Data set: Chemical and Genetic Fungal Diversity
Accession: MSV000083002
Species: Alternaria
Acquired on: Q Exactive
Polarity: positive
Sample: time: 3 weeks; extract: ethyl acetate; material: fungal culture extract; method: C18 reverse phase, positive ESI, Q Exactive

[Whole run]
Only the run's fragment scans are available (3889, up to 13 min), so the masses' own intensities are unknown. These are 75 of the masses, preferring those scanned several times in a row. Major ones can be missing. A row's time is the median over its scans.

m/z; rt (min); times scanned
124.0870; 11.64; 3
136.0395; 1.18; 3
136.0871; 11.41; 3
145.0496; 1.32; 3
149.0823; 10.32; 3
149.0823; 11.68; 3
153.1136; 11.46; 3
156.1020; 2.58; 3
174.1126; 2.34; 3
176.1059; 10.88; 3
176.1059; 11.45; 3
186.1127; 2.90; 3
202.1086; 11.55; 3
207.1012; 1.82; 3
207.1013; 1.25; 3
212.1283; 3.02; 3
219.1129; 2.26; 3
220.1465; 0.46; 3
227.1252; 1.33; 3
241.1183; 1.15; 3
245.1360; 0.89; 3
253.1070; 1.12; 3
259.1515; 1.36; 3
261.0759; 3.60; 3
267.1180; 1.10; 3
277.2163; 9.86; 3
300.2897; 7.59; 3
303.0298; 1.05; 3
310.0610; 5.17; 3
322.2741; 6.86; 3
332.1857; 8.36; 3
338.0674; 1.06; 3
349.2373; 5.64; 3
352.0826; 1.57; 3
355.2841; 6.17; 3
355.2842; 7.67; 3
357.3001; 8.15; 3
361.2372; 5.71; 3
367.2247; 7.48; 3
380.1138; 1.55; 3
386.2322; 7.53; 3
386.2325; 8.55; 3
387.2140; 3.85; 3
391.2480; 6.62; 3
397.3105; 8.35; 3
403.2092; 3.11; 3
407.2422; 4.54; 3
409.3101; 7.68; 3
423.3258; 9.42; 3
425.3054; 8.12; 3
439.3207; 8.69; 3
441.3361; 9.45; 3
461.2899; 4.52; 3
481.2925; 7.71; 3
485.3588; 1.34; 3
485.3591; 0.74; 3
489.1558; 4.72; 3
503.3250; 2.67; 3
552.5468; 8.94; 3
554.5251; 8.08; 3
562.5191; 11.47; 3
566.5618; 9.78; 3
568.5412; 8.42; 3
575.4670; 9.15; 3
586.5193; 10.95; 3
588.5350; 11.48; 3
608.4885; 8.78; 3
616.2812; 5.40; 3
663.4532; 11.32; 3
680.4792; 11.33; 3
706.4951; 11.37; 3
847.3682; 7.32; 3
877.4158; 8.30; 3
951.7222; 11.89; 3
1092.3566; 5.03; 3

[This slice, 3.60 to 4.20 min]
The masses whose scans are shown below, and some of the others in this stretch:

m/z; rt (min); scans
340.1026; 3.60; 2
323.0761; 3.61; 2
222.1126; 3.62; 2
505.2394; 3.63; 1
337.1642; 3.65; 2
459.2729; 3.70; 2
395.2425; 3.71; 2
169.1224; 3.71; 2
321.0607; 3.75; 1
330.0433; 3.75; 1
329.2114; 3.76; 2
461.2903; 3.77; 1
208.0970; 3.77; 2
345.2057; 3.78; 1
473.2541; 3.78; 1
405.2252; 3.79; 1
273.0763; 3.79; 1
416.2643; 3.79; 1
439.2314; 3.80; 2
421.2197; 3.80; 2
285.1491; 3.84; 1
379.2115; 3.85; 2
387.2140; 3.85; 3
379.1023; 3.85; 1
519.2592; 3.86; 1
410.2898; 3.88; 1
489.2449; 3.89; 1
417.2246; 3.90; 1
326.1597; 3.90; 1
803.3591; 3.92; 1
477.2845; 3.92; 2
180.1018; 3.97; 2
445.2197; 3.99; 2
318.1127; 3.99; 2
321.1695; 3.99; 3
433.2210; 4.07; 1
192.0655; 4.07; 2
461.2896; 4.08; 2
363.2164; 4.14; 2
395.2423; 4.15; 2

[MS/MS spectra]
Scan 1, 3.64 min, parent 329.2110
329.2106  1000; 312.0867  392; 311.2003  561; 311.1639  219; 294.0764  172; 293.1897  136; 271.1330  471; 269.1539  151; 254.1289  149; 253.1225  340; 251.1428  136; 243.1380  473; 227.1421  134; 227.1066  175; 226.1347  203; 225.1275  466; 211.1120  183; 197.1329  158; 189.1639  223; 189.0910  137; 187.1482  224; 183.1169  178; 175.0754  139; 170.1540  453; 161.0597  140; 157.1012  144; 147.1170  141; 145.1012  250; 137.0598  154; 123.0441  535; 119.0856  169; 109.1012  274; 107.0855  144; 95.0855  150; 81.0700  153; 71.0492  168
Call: Ion formula C21H29O3+; adduct and structure open. Confidence 1.00.
Annotated peaks: m/z 329.2106 precursor | m/z 311.2003 C21H27O2+ (loss of H2O) | m/z 293.1897 C21H25O+ (loss of 2 H2O) | m/z 271.1330 C17H19O3+ (loss of C4H10) | m/z 269.1539 C18H21O2+ (loss of C3H8O) | m/z 251.1428 C18H19O+ | m/z 243.1380 C16H19O2+ (loss of C5H10O) | m/z 227.1066 C15H15O2+ (loss of C6H14O) | m/z 226.1347 C16H18O+• | m/z 225.1275 C16H17O+ (loss of C5H12O2) | m/z 211.1120 C15H15O+ (loss of C6H14O2) | m/z 197.1329 C15H17+ (loss of C6H12O3) | m/z 189.1639 C14H21+ (loss of C7H8O3) | m/z 189.0910 C12H13O2+ (loss of C9H16O) | m/z 187.1482 C14H19+ (loss of C7H10O3) | m/z 183.1169 C14H15+ (loss of C7H14O3) | m/z 175.0754 C11H11O2+ (loss of C10H18O) | m/z 161.0597 C10H9O2+ (loss of C11H20O) | m/z 157.1012 C12H13+ (loss of C9H16O3) | m/z 147.1170 C11H15+ (loss of C10H14O3) | m/z 145.1012 C11H13+ (loss of C10H16O3) | m/z 137.0598 C8H9O2+ (loss of C13H20O) | m/z 123.0441 C7H7O2+ | m/z 119.0856 C9H11+ | m/z 109.1012 C8H13+ | m/z 107.0855 C8H11+ | m/z 95.0855 C7H11+ | m/z 81.0700 C6H9+ | m/z 71.0492 C4H7O+

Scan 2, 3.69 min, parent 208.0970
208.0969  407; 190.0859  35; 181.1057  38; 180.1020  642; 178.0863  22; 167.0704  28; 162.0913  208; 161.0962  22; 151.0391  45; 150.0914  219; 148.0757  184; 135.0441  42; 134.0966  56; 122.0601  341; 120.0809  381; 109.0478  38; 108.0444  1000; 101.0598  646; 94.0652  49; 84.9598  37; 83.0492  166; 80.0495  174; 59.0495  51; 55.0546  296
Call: Ion formula C11H14NO3+; adduct and structure open. Confidence 0.99.
Annotated peaks: m/z 208.0969 precursor | m/z 180.1020 C10H14NO2+ (loss of CO) | m/z 162.0913 C10H12NO+ (loss of CH2O2) | m/z 151.0391 C8H7O3+ (loss of C3H7N) | m/z 150.0914 C9H12NO+ (loss of C2H2O2) | m/z 148.0757 C9H10NO+ (loss of C2H4O2) | m/z 135.0441 C8H7O2+ (loss of C3H7NO) | m/z 134.0966 C9H12N+ (loss of C2H2O3) | m/z 122.0601 C7H8NO+ (loss of C4H6O2) | m/z 120.0809 C8H10N+ (loss of C3H4O3) | m/z 108.0444 C6H6NO+ (loss of C5H8O2) | m/z 101.0598 C5H9O2+ (loss of C6H5NO) | m/z 94.0652 C6H8N+ (loss of C5H6O3) | m/z 83.0492 C5H7O+ (loss of C6H7NO2) | m/z 80.0495 C5H6N+ (loss of C6H8O3) | m/z 59.0495 C3H7O+ (loss of C8H7NO2) | m/z 55.0546 C4H7+ (loss of C7H7NO3)

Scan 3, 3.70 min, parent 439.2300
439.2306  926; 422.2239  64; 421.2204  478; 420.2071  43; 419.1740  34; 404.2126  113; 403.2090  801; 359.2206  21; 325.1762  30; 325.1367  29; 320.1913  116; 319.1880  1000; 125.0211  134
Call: C21H36NaO8+; most likely C21H36O8 as [M+Na]+. No structure assigned. Confidence 0.94.
Annotated peaks: m/z 439.2306 precursor | m/z 421.2204 C21H34NaO7+ (loss of H2O) | m/z 319.1880 C17H28NaO4+ (loss of C4H8O4) | m/z 125.0211 C4H6NaO3+
Candidates for C21H36O8 [M+Na]+, with the chance of each: CC1CC2(CO2)C(O)C(C)C(O)C(C)C(=O)OC(C(C)O)C(C)C(O)C(C)C1=O (0.12) | CCC1OC(=O)C(C)C(O)C(C)C(=O)C(C)(O)CC(C)C(=O)C(C)C(O)C1(C)O (in silico) (0.04) | something else (0.84)

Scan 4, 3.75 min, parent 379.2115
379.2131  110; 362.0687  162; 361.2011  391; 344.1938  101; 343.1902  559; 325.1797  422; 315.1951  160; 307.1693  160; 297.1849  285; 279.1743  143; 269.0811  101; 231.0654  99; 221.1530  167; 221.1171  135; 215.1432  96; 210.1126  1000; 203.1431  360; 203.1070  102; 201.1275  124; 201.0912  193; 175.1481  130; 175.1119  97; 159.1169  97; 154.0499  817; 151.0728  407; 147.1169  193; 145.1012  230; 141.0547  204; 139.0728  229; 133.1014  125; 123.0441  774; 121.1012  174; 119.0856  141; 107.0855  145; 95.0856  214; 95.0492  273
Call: C21H31O6+; most likely C21H30O6 as [M+H]+. No structure assigned. Confidence 0.80.
Annotated peaks: m/z 379.2131 precursor | m/z 361.2011 C21H29O5+ (loss of H2O) | m/z 343.1902 C21H27O4+ (loss of 2 H2O) | m/z 325.1797 C21H25O3+ (loss of 3 H2O) | m/z 315.1951 C20H27O3+ (loss of CH2O2 + H2O) | m/z 307.1693 C21H23O2+ | m/z 297.1849 C20H25O2+ | m/z 279.1743 C20H23O+ | m/z 221.1530 C14H21O2+ (loss of C7H10O4) | m/z 221.1171 C13H17O3+ (loss of C8H14O3) | m/z 215.1432 C15H19O+ (loss of C6H12O5) | m/z 203.1431 C14H19O+ (loss of C7H12O5) | m/z 203.1070 C13H15O2+ (loss of C8H16O4) | m/z 201.1275 C14H17O+ (loss of C7H14O5) | m/z 201.0912 C13H13O2+ (loss of C8H18O4) | m/z 175.1481 C13H19+ | m/z 175.1119 C12H15O+ | m/z 159.1169 C12H15+ | m/z 147.1169 C11H15+ | m/z 145.1012 C11H13+ | m/z 141.0547 C7H9O3+ | m/z 133.1014 C10H13+ | m/z 123.0441 C7H7O2+ | m/z 119.0856 C9H11+ | m/z 107.0855 C8H11+ | m/z 95.0856 C7H11+ | m/z 95.0492 C6H7O+

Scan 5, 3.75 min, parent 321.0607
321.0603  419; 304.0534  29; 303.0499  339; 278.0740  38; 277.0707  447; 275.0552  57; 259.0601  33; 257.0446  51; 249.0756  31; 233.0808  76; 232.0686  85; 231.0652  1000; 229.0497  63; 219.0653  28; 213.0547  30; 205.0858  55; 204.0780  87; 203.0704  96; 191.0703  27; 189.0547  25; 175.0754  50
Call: Formula C15H12O8, ion [M+H]+. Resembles alternarian acid (COc1cc(O)c(C(=O)O)c(-c2c(C)cc(C(=O)O)oc2=O)c1) but not peak for peak; possibly an isomer.
Annotated peaks: m/z 321.0603 precursor | m/z 303.0499 C15H11O7+ (loss of H2O) | m/z 277.0707 C14H13O6+ (loss of CO2) | m/z 275.0552 C14H11O6+ (loss of CH2O2) | m/z 259.0601 C14H11O5+ (loss of CH2O3) | m/z 257.0446 C14H9O5+ (loss of CH2O2 + H2O) | m/z 231.0652 C13H11O4+ (loss of C2H2O4)

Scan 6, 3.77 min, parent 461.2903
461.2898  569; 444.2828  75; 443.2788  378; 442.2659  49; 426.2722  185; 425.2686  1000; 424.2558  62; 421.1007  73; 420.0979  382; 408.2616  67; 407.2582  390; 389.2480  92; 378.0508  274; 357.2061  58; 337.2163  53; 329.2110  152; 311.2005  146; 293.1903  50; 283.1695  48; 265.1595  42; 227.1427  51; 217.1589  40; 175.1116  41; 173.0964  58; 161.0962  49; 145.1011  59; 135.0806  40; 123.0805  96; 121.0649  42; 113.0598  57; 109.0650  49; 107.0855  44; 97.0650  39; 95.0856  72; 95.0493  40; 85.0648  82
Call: C27H41O6+; most likely C27H40O6 as [M+H]+. No structure assigned. Confidence 0.80.
Annotated peaks: m/z 461.2898 precursor | m/z 443.2788 C27H39O5+ (loss of H2O) | m/z 425.2686 C27H37O4+ (loss of 2 H2O) | m/z 407.2582 C27H35O3+ (loss of 3 H2O) | m/z 389.2480 C27H33O2+ | m/z 357.2061 C22H29O4+ (loss of C5H12O2) | m/z 329.2110 C21H29O3+ (loss of C6H12O3) | m/z 311.2005 C21H27O2+ (loss of C6H14O4) | m/z 283.1695 C19H23O2+ (loss of C8H18O4) | m/z 227.1427 C16H19O+ | m/z 217.1589 C15H21O+ | m/z 175.1116 C12H15O+ | m/z 173.0964 C12H13O+ | m/z 161.0962 C11H13O+ | m/z 145.1011 C11H13+ | m/z 123.0805 C8H11O+ | m/z 121.0649 C8H9O+ | m/z 113.0598 C6H9O2+ | m/z 109.0650 C7H9O+ | m/z 107.0855 C8H11+ | m/z 95.0856 C7H11+ | m/z 85.0648 C5H9O+

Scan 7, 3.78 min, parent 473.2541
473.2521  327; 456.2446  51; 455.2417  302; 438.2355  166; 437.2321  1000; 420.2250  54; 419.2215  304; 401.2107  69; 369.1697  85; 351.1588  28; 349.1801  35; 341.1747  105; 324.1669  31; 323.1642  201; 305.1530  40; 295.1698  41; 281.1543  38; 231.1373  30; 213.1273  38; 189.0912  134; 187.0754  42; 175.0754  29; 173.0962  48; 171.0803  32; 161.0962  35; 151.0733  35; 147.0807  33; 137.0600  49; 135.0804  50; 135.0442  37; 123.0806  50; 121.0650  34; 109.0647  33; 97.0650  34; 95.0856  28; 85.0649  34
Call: Ion formula C27H37O7+; adduct and structure open. Confidence 0.95.
Annotated peaks: m/z 473.2521 precursor | m/z 455.2417 C27H35O6+ (loss of H2O) | m/z 437.2321 C27H33O5+ (loss of 2 H2O) | m/z 419.2215 C27H31O4+ (loss of 3 H2O) | m/z 401.2107 C27H29O3+ | m/z 369.1697 C22H25O5+ (loss of C5H12O2) | m/z 341.1747 C21H25O4+ (loss of C6H12O3) | m/z 323.1642 C21H23O3+ (loss of C6H14O4) | m/z 295.1698 C20H23O2+ (loss of C7H14O5) | m/z 189.0912 C12H13O2+ | m/z 187.0754 C12H11O2+ | m/z 173.0962 C12H13O+ | m/z 137.0600 C8H9O2+ | m/z 135.0804 C9H11O+ | m/z 123.0806 C8H11O+

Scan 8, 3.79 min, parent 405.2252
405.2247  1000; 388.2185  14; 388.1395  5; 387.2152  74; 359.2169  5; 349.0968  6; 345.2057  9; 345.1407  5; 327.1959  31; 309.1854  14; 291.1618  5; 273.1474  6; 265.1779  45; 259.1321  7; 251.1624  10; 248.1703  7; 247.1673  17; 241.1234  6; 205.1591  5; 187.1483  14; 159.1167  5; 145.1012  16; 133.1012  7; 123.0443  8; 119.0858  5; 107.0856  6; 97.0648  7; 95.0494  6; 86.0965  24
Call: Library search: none. No formula scored well. Precursor loses H2O to 387.2152. By mass alone: 159.1167 C12H15+, 145.1012 C11H13+, 133.1012 C10H13+, 123.0443 C7H7O2+, 119.0858 C9H11+, 107.0856 C8H11+, 97.0648 C6H9O+, 95.0494 C6H7O+, 86.0965 C5H12N+. Often a marker: 86.0965 (leucine or isoleucine immonium); isomers are possible.

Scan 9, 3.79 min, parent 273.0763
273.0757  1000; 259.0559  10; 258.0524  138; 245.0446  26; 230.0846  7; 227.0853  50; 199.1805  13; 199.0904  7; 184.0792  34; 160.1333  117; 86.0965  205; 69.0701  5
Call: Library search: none. No formula scored well. Precursor loses C2H4 to 245.0446. By mass alone: 86.0965 C5H12N+. Often a marker: 86.0965 (leucine or isoleucine immonium); isomers are possible.

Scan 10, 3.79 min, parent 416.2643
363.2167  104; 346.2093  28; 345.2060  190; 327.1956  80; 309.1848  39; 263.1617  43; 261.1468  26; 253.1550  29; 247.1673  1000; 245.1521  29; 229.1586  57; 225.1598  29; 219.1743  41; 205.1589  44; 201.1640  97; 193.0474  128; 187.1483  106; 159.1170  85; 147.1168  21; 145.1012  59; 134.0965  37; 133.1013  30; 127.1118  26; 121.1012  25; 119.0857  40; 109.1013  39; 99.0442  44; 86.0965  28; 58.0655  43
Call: C21H38NO7+; most likely C21H34O7 as [M+NH4]+. No structure assigned. Much of the strong signal is not assigned to this ion.

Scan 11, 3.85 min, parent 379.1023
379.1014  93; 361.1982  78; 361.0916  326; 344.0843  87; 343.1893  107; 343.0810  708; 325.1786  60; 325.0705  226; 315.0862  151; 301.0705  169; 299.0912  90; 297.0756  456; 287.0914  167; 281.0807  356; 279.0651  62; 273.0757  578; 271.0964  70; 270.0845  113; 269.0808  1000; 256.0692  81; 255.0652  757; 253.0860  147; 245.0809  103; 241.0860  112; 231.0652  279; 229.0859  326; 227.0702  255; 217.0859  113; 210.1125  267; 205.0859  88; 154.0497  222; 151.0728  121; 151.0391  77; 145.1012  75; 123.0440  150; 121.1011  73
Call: C18H19O9+; most likely C18H18O9 as [M+H]+. No structure assigned. Confidence 0.99.
Annotated peaks: m/z 379.1014 precursor | m/z 361.0916 C18H17O8+ (loss of H2O) | m/z 343.0810 C18H15O7+ (loss of 2 H2O) | m/z 325.0705 C18H13O6+ (loss of 3 H2O) | m/z 315.0862 C17H15O6+ (loss of CH2O2 + H2O) | m/z 301.0705 C16H13O6+ (loss of C2H6O3) | m/z 299.0912 C17H15O5+ (loss of CH4O4) | m/z 297.0756 C17H13O5+ | m/z 287.0914 C16H15O5+ (loss of C2H4O4) | m/z 281.0807 C17H13O4+ | m/z 279.0651 C17H11O4+ | m/z 273.0757 C15H13O5+ (loss of C3H6O4) | m/z 271.0964 C16H15O4+ (loss of C2H4O5) | m/z 269.0808 C16H13O4+ (loss of C2H6O5) | m/z 255.0652 C15H11O4+ (loss of C3H8O5) | m/z 253.0860 C16H13O3+ (loss of C2H6O6) | m/z 245.0809 C14H13O4+ (loss of C4H6O5) | m/z 241.0860 C15H13O3+ (loss of C3H6O6) | m/z 231.0652 C13H11O4+ (loss of C5H8O5) | m/z 229.0859 C14H13O3+ (loss of C4H6O6) | m/z 227.0702 C14H11O3+ (loss of C4H8O6) | m/z 217.0859 C13H13O3+ (loss of C5H6O6) | m/z 205.0859 C12H13O3+ (loss of C6H6O6) | m/z 151.0391 C8H7O3+ | m/z 145.1012 C11H13+ | m/z 123.0440 C7H7O2+
Candidates for C18H18O9 [M+H]+, with the chance of each: Alternatain C, COc1cc(O)c2c(c1)C1=CC3OC(O)(C(=O)O)CC3(O)CC1(C)OC2=O (0.38) | something else (0.62)

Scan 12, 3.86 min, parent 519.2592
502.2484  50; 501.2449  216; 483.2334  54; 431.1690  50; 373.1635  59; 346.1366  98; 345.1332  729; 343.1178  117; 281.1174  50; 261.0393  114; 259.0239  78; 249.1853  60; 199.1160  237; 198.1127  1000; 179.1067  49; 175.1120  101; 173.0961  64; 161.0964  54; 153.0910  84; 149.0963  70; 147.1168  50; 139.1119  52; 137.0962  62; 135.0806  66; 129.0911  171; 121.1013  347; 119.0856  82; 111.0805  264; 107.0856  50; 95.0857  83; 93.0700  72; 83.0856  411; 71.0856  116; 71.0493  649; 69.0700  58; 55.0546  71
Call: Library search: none. No formula scored well. By mass alone: 149.0963 C10H13O+, 139.1119 C9H15O+, 137.0962 C9H13O+, 135.0806 C9H11O+, 129.0911 C7H13O2+, 119.0856 C9H11+, 111.0805 C7H11O+, 95.0857 C7H11+, 93.0700 C7H9+, 83.0856 C6H11+, 71.0856 C5H11+, 71.0493 C4H7O+, 69.0700 C5H9+, 55.0546 C4H7+.

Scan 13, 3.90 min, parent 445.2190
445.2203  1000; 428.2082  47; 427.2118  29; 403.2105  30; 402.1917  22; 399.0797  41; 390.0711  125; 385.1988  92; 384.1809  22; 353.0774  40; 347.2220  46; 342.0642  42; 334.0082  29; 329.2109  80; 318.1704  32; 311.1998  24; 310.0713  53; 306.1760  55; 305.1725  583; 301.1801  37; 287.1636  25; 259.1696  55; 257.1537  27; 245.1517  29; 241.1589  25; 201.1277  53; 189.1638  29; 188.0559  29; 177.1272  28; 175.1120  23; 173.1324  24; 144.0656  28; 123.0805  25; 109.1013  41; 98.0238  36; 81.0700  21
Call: Best ion formula, uncertain: C23H34NaO7+. Confidence 0.59.
Annotated peaks: m/z 445.2203 precursor | m/z 385.1988 C21H30NaO5+ (loss of C2H4O2) | m/z 347.2220 C21H31O4+ (loss of C2H3NaO3) | m/z 329.2109 C21H29O3+ (loss of C2H5NaO4) | m/z 311.1998 C21H27O2+ | m/z 305.1725 C16H26NaO4+ (loss of C7H8O3) | m/z 301.1801 C19H25O3+ (loss of C4H9NaO4) | m/z 287.1636 C18H23O3+ (loss of C5H11NaO4) | m/z 259.1696 C17H23O2+ (loss of C6H11NaO5) | m/z 257.1537 C17H21O2+ (loss of C6H13NaO5) | m/z 245.1517 C14H22NaO2+ | m/z 241.1589 C17H21O+ | m/z 201.1277 C14H17O+ | m/z 189.1638 C14H21+ | m/z 177.1272 C12H17O+ | m/z 173.1324 C13H17+ | m/z 123.0805 C8H11O+ | m/z 109.1013 C8H13+

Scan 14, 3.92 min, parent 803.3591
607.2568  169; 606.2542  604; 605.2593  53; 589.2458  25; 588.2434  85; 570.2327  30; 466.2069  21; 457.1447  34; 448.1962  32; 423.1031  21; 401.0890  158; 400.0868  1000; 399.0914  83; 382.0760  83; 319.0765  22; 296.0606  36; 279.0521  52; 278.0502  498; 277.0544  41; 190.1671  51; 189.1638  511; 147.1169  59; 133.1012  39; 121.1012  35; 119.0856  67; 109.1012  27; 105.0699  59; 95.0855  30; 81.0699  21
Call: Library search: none. No formula scored well. By mass alone: 147.1169 C11H15+, 119.0856 C9H11+, 105.0699 C8H9+.

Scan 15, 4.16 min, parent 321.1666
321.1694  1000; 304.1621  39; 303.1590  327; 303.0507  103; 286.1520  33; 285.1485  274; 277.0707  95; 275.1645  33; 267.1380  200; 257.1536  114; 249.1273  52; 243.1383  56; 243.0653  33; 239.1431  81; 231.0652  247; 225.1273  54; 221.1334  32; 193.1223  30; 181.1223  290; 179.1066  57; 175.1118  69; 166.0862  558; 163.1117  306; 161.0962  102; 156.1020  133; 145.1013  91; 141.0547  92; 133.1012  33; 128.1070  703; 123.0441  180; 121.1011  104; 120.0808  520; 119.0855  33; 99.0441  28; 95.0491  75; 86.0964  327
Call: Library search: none. Candidate ion formulas, none certain: C13H25N2O7+ 0.55; C14H29N2O2S2+ 0.12. If right, neutral C13H24N2O7, [M+H]+. If C13H25N2O7+: peaks explained: 193.1223 C12H17O2+, 181.1223 C11H17O2+, 179.1066 C11H15O2+, 175.1118 C12H15O+, 166.0862 C9H12NO2+, 163.1117 C11H15O+, 161.0962 C11H13O+, 156.1020 C8H14NO2+, 145.1013 C11H13+, 141.0547 C7H9O3+, 133.1012 C10H13+, 128.1070 C7H14NO+, 123.0441 C7H7O2+, 120.0808 C8H10N+, 119.0855 C9H11+, 99.0441 C5H7O2+, 95.0491 C6H7O+, 86.0964 C5H12N+.

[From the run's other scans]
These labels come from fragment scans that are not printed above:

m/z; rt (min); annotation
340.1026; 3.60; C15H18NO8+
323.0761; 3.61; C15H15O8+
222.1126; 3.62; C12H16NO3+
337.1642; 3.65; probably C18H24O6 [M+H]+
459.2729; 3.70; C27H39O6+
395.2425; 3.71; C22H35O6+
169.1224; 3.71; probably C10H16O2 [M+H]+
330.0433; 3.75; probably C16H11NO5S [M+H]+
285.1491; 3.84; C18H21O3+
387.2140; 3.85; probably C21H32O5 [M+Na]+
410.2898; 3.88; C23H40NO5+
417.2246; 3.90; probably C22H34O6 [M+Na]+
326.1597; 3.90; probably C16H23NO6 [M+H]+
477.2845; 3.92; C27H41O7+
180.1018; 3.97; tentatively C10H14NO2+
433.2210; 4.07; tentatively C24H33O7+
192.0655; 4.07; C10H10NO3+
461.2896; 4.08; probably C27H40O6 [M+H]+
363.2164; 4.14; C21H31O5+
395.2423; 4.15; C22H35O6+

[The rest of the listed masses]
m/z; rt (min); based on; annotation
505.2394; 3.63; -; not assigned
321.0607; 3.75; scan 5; tentatively alternarian acid or an isomer, C15H12O8 [M+H]+
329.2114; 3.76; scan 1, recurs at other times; C21H29O3+ (perhaps background, or a peak's tail)
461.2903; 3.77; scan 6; probably C27H40O6 [M+H]+
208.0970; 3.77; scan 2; C11H14NO3+
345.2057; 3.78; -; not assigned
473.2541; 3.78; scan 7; C27H37O7+
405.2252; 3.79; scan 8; not assigned
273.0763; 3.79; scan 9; not assigned
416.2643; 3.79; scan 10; probably C21H34O7 [M+NH4]+ (the spectrum may be mixed)
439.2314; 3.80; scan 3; probably C21H36O8 [M+Na]+
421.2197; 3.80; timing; probably [M+Na]+ of the molecule that gives 416.2643 (C21H34O7)
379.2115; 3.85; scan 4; probably C21H30O6 [M+H]+
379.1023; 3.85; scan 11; probably C18H18O9 [M+H]+
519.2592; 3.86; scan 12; not assigned
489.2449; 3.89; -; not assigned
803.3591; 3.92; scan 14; not assigned
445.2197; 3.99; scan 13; tentatively C23H34NaO7+
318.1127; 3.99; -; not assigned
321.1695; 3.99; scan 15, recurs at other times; not assigned (perhaps background, or a peak's tail)

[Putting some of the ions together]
- At 3.79 min, 2 masses probably come from one molecule, C21H34O7: 416.2643 [M+NH4]+ and 421.2197 [M+Na]+.